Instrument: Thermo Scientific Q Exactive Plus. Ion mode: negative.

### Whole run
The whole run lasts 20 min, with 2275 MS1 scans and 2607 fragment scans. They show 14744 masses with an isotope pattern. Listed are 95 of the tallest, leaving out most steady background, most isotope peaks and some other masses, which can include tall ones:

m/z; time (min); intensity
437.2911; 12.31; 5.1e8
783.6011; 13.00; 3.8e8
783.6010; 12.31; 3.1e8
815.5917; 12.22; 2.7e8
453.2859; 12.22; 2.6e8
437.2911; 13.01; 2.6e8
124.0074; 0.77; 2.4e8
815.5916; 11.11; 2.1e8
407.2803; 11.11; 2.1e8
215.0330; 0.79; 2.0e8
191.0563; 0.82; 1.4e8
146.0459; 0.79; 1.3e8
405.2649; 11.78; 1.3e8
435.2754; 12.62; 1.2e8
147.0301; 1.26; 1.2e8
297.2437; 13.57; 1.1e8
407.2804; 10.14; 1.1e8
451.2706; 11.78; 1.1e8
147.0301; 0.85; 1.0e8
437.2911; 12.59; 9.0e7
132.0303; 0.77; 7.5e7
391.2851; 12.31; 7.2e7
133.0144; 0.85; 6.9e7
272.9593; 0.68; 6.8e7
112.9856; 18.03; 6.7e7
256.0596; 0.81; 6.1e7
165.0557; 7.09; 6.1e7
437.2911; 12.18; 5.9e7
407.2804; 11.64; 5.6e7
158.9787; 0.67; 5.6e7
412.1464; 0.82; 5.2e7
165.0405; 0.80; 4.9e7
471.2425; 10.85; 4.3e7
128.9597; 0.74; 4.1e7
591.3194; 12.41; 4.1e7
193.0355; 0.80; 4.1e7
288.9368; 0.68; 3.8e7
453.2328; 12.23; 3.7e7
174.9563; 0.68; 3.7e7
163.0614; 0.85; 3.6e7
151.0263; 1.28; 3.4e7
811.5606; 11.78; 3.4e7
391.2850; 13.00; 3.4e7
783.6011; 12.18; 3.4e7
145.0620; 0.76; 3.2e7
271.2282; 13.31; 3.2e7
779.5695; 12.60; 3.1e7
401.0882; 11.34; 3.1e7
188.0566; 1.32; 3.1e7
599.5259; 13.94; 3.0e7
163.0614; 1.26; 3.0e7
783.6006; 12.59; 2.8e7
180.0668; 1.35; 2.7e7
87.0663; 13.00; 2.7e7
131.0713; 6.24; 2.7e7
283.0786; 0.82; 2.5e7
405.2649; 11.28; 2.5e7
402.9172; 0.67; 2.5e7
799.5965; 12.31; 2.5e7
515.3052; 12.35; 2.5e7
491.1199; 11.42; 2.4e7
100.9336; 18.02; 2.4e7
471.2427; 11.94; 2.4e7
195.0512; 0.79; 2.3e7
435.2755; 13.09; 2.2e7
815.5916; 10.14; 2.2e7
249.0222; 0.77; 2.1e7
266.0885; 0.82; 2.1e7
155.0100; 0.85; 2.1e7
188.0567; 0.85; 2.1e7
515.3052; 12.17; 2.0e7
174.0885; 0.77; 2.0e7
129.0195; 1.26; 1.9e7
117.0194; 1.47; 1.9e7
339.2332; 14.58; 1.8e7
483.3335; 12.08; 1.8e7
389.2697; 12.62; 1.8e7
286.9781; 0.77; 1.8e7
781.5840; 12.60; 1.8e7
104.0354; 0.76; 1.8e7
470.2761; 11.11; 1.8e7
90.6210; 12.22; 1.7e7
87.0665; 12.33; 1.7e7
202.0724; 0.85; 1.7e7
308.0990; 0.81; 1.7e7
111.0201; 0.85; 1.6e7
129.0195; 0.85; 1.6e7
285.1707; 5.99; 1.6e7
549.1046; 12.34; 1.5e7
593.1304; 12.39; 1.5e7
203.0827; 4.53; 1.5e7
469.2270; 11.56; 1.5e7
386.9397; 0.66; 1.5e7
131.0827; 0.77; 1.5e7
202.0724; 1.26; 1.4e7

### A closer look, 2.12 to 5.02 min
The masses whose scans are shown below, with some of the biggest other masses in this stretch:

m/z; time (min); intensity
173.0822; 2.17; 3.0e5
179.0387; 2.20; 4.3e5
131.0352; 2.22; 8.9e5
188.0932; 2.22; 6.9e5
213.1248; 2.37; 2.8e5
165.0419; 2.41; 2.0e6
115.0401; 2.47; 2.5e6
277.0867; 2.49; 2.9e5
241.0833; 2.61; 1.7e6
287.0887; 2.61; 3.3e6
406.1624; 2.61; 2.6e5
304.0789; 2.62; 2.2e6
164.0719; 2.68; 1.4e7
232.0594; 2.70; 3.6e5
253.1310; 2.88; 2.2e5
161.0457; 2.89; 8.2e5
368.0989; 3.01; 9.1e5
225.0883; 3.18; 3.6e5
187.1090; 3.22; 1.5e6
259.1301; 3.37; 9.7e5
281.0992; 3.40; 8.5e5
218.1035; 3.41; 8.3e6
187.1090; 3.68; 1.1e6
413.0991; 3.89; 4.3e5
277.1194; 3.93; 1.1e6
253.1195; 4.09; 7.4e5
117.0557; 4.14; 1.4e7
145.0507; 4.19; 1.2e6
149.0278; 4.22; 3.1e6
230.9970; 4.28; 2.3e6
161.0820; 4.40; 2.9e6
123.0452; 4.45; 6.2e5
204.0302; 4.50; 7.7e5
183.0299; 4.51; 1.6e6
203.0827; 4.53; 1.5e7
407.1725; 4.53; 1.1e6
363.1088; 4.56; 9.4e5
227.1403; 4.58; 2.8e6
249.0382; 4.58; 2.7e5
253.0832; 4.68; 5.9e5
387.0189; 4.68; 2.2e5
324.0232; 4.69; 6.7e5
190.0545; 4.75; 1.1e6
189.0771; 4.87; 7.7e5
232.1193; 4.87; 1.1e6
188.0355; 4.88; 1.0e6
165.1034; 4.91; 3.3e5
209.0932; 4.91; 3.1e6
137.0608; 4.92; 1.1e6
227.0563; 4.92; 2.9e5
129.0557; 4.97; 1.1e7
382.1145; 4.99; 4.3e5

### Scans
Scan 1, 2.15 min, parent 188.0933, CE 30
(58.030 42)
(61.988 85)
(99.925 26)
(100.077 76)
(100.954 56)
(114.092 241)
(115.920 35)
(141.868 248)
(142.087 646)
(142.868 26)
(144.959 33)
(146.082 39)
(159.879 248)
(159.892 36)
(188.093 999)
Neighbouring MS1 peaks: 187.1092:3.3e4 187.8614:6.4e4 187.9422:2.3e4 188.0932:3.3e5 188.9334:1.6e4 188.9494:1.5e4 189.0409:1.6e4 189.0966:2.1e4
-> The ion is C8H14NO4-.
Peak formulas, by exact mass:
188.093: precursor
146.082: C6H12NO3-
142.087: C7H12NO2-
114.092: C6H12NO-
100.077: C5H10NO-
58.030: C2H4NO-

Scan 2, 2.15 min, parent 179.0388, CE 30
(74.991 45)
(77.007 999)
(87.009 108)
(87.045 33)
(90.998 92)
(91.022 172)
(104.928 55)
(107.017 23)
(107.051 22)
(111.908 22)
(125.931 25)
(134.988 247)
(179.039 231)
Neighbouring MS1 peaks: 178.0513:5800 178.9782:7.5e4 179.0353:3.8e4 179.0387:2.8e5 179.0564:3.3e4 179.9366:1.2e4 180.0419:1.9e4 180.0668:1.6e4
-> Likely formula C6H12O4S ([M-H]-, ion C6H11O4S-).
Possible structures for C6H12O4S [M-H]- (probability):
2-hydroxy-3-(2-hydroxyethylsulfanyl)-2-methylpropanoic acid, CC(O)(CSCCO)C(=O)O: 0.14
2-hydroxy-4-(2-hydroxyethylsulfanyl)butanoic acid, O=C(O)C(O)CCSCCO: 0.12
O=C(O)C(O)CSCCCO (in silico): 0.05
not listed: 0.69
Peak formulas, by exact mass:
179.039: precursor
91.022: C3H7OS-
87.009: C3H3O3-
77.007: C2H5OS-
74.991: C2H3OS-

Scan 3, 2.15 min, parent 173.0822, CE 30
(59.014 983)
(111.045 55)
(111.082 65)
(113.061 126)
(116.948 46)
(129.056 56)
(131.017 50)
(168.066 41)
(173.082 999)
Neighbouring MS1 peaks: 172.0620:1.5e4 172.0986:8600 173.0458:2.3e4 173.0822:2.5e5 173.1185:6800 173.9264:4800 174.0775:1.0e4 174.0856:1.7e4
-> The ion is C8H13O4-.
Peak formulas, by exact mass:
173.082: precursor
129.056: C6H9O3-
113.061: C6H9O2-
111.082: C7H11O-
111.045: C6H7O2-
59.014: C2H3O2-

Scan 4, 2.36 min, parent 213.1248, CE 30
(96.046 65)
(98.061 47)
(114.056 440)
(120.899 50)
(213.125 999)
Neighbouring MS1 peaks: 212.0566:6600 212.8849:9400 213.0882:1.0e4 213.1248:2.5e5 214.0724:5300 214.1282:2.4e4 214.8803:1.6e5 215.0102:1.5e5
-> Likely formula C10H18N2O3 ([M-H]-, ion C10H17N2O3-).
Possible structures for C10H18N2O3 [M-H]- (probability):
Valylproline, CC(C)C(N)C(=O)N1CCCC1C(=O)O: 0.26
not listed: 0.74
Peak formulas, by exact mass:
213.125: precursor
114.056: C5H8NO2-
98.061: C5H8NO-
96.046: C5H6NO-

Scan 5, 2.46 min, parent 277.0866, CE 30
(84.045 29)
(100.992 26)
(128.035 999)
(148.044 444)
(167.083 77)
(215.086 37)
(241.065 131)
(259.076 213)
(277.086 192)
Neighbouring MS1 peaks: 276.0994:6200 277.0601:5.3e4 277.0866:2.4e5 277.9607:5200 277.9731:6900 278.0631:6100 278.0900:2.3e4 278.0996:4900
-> [M-H]-, C10H18N2O5S, CSCCC(N=C(O)CCC(N)C(=O)O)C(=O)O, gamma-Glutamylmethionine [level 2].
Peak formulas, by exact mass:
277.086: precursor
259.076: C10H15N2O4S-
241.065: C10H13N2O3S-
215.086: C9H15N2O2S-
167.083: C8H11N2O2-
148.044: C5H10NO2S-
128.035: C5H6NO3-
84.045: C4H6NO-

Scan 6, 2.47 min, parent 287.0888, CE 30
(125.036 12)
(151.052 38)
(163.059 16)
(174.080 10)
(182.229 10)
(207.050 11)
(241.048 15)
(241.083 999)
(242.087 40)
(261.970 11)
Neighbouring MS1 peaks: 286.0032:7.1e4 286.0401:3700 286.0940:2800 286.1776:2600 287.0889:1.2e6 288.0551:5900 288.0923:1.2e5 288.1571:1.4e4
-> The ion is C11H15N2O7-.
Peak formulas, by exact mass:
241.083: C10H13N2O5-

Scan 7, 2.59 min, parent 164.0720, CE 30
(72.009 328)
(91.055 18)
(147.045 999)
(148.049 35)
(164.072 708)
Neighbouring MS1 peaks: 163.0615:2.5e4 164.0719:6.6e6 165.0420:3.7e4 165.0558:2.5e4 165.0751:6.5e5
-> Phenylalanine, NC(Cc1ccccc1)C(=O)O or a close isomer (C9H11NO2, [M-H]-).
Possible structures for C9H11NO2 [M-H]- (probability):
Phenylalanine, NC(Cc1ccccc1)C(=O)O: 0.48
not listed: 0.52
Peak formulas, by exact mass:
164.072: precursor
147.045: C9H7O2-
72.009: C2H2NO2-

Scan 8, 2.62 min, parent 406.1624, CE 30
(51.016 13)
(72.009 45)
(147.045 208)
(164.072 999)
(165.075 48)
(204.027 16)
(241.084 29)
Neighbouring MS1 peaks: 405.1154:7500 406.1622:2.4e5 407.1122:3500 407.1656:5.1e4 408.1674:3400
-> Level 4: C19H25N3O7 | [M-H]-.
Peak formulas, by exact mass:
164.072: C9H10NO2-
147.045: C9H7O2-
72.009: C2H2NO2-

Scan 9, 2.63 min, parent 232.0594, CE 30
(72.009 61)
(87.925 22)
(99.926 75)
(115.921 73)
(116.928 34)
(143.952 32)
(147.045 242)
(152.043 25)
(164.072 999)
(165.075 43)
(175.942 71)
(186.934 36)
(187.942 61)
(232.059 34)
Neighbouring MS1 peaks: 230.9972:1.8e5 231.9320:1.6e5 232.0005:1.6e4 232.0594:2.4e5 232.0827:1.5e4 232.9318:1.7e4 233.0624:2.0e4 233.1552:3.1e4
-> Appears at about the same time as scan 7, and together they fit one molecule, C9H11NO2, as [M-H]- there and [M-H+HCOONa]- here. [M-H+HCOONa]- of C9H11NO2: Phenylalanine, NC(Cc1ccccc1)C(=O)O. Likely class: Carboxylic acids and derivatives. This ion alone may not settle the call.
Peak formulas, by exact mass:
232.059: precursor
164.072: C9H10NO2-
147.045: C9H7O2- (piece *C(Cc1ccccc1)C(=O)O)
72.009: C2H2NO2-

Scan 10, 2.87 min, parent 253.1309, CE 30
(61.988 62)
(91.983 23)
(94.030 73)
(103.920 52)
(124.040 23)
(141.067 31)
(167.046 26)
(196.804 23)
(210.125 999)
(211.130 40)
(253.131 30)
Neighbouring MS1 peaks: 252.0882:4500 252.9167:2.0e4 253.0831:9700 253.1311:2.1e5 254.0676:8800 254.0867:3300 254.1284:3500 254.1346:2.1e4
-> Likely formula C11H18N4O3 ([M-H]-, ion C11H17N4O3-).
Possible structures for C11H18N4O3 [M-H]- (probability):
NC(=O)CN1CCC(NC(=O)C2CCCN2)C1=O: 0.07
NC(=O)NCCCC1NC(=O)C2CCCN2C1=O (in silico): 0.03
not listed: 0.90
Peak formulas, by exact mass:
253.131: precursor
210.125: C10H16N3O2-
94.030: C5H4NO-

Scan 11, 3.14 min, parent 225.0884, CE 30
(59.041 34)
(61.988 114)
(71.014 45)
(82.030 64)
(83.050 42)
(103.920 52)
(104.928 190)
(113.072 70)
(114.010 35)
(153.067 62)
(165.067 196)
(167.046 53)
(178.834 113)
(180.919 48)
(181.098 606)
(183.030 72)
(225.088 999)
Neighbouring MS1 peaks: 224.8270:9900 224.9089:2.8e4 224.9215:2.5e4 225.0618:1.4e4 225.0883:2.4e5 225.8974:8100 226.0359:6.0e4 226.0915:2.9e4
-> The ion is C10H13N2O4-.
Peak formulas, by exact mass:
225.088: precursor
181.098: C9H13N2O2-
167.046: C7H7N2O3-
165.067: C8H9N2O2-
153.067: C7H9N2O2-
113.072: C5H9N2O-
83.050: C5H7O-
82.030: C4H4NO-
71.014: C3H3O2-

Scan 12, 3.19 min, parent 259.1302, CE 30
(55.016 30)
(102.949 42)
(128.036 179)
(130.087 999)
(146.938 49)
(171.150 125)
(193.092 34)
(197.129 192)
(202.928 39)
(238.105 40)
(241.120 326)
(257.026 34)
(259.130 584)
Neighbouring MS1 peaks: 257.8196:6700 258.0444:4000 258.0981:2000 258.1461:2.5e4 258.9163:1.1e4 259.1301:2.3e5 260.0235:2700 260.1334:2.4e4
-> Likely formula C11H20N2O5 ([M-H]-, ion C11H19N2O5-). Likely class: Carboxylic acids and derivatives.
Possible structures for C11H20N2O5 [M-H]- (probability):
Glu-Leu, CC(C)CC(NC(=O)C(N)CCC(=O)O)C(=O)O: 0.18
glutamylisoleucine, CCC(C)C(NC(=O)C(N)CCC(=O)O)C(=O)O: 0.11
not listed: 0.71
Peak formulas, by exact mass:
259.130: precursor
241.120: C11H17N2O4-
197.129: C10H17N2O2-
171.150: C9H19N2O-
130.087: C6H12NO2-
128.036: C5H6NO3-

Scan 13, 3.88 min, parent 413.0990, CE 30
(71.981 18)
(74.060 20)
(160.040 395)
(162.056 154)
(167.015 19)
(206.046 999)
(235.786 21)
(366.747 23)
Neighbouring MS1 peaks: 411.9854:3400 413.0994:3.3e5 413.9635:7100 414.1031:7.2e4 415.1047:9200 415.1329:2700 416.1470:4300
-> Ion formula probably C20H17N2O8-.
Peak formulas, by exact mass:
206.046: C10H8NO4-
162.056: C9H8NO2-
160.040: C9H6NO2-

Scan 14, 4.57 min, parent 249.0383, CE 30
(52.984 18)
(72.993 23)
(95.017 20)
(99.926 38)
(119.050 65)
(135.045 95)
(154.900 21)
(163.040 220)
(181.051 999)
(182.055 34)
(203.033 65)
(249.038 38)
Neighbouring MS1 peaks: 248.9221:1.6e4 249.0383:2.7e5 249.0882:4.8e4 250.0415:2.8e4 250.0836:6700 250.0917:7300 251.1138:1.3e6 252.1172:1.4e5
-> The ion is C10H8F3O4-. This ion alone may not settle the call. Some main peaks are unassigned, so the spectrum may be mixed.

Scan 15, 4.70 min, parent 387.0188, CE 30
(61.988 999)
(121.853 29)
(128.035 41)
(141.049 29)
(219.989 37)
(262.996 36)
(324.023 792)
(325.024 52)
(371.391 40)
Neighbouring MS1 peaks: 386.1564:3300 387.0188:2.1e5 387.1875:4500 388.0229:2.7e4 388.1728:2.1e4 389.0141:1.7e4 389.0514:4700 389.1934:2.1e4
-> Formula candidates: C10H17N2O8P2S-, score 0.40.

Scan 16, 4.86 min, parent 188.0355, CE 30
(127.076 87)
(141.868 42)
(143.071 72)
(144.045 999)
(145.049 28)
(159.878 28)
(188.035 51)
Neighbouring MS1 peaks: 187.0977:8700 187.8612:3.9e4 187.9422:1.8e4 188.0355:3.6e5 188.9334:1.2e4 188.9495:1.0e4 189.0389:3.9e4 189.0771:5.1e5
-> Likely formula C10H7NO3 ([M-H]-, ion C10H6NO3-). A better scan would help confirm this.
Possible structures for C10H7NO3 [M-H]- (probability):
Kynurenic acid, O=C(O)c1cc(=O)c2ccccc2[nH]1: 0.15
not listed: 0.85
Peak formulas, by exact mass:
188.035: precursor
144.045: C9H6NO-

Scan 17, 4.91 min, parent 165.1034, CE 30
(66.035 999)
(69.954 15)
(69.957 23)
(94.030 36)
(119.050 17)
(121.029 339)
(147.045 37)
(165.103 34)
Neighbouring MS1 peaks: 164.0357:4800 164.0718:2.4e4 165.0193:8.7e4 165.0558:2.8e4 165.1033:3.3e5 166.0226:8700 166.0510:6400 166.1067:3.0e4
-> Likely formula C9H14N2O ([M-H]-, ion C9H13N2O-).
Peak formulas, by exact mass:
165.103: precursor
66.035: C4H4N-

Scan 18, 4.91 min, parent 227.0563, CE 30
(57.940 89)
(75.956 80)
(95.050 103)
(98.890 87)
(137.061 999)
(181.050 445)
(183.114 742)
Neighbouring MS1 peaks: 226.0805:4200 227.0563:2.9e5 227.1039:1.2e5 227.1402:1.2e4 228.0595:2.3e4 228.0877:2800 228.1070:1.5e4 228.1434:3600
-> The ion is C10H11O6-.
Peak formulas, by exact mass:
181.050: C9H9O4-
137.061: C8H9O2-
95.050: C6H7O-

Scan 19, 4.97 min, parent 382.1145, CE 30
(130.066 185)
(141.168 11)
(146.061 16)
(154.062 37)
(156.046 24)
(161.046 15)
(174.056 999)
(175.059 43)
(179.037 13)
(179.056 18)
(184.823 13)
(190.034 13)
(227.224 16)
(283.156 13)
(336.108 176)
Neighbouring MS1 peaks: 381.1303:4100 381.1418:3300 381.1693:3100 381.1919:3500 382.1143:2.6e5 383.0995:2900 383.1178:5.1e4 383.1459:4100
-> The ion is C17H20NO9-.
Peak formulas, by exact mass:
336.108: C16H18NO7-
174.056: C10H8NO2-
130.066: C9H8N-

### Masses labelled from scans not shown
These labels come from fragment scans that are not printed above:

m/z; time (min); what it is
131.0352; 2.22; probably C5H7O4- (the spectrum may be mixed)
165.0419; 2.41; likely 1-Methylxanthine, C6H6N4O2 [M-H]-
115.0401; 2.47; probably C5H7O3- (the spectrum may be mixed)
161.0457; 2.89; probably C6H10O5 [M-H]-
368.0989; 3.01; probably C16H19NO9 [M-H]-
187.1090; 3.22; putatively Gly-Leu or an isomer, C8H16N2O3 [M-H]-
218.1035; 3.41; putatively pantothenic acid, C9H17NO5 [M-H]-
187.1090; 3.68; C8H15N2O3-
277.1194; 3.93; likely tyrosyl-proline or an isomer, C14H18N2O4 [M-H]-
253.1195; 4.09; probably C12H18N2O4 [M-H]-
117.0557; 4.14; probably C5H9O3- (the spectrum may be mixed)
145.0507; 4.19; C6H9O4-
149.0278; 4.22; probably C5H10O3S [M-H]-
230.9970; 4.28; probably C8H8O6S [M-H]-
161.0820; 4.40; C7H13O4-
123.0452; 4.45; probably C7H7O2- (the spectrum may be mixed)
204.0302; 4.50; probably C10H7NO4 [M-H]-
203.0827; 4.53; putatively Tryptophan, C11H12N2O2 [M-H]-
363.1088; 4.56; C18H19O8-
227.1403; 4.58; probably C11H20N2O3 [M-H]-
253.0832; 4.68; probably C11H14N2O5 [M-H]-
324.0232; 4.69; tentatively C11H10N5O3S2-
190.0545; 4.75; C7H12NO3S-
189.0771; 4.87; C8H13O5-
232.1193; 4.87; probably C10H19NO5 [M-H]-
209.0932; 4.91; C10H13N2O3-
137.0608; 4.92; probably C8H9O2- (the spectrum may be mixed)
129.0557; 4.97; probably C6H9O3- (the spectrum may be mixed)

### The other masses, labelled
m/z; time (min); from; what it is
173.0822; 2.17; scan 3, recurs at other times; C8H13O4- (perhaps background, or a peak's tail)
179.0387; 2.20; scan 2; probably C6H12O4S [M-H]-
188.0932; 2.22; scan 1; C8H14NO4-
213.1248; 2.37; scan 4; probably C10H18N2O3 [M-H]-
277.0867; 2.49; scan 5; putatively gamma-Glutamylmethionine, C10H18N2O5S [M-H]-
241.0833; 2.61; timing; probably [M-H]- of the molecule that gives 287.0887 (C10H14N2O5)
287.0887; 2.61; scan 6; C11H15N2O7-, which with 241.0833 and 304.0789 fits [M+HCOO]- of C10H14N2O5
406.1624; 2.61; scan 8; probably C19H25N3O7 [M-H]-
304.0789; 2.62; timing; probably [M+NO3]- of the molecule that gives 287.0887 (C10H14N2O5)
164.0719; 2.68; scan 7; Phenylalanine or an isomer, C9H11NO2 [M-H]-
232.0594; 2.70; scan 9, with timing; probably [M-H+HCOONa]- of the molecule that gives 164.0719 (Phenylalanine or an isomer)
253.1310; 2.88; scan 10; probably C11H18N4O3 [M-H]-
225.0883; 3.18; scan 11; C10H13N2O4-
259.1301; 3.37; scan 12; probably C11H20N2O5 [M-H]-
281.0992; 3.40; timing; probably [M+NO3]- of the molecule that gives 218.1035 (putatively pantothenic acid)
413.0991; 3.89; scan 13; tentatively C20H17N2O8-
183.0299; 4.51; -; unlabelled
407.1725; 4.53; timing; probably [2M-H]- of the molecule that gives 203.0827 (putatively Tryptophan)
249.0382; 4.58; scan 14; probably C10H8F3O4- (the spectrum may be mixed)
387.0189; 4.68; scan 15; unlabelled
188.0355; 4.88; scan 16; probably C10H7NO3 [M-H]-
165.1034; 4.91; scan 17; probably C9H14N2O [M-H]-
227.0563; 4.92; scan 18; C10H11O6-
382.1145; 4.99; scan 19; C17H20NO9-

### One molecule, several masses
- At 2.61 min, 3 masses probably come from one molecule, C10H14N2O5: 287.0887 [M+HCOO]-, 241.0833 [M-H]- and 304.0789 [M+NO3]-.
- At 2.68 min, 2 masses probably come from one molecule, Phenylalanine or an isomer (C9H11NO2): 164.0719 [M-H]- and 232.0594 [M-H+HCOONa]-.
- At 3.41 min, 2 masses probably come from one molecule, putatively pantothenic acid (C9H17NO5): 218.1035 [M-H]- and 281.0992 [M+NO3]-.
- At 4.53 min, 2 masses probably come from one molecule, putatively Tryptophan (C11H12N2O2): 203.0827 [M-H]- and 407.1725 [2M-H]-.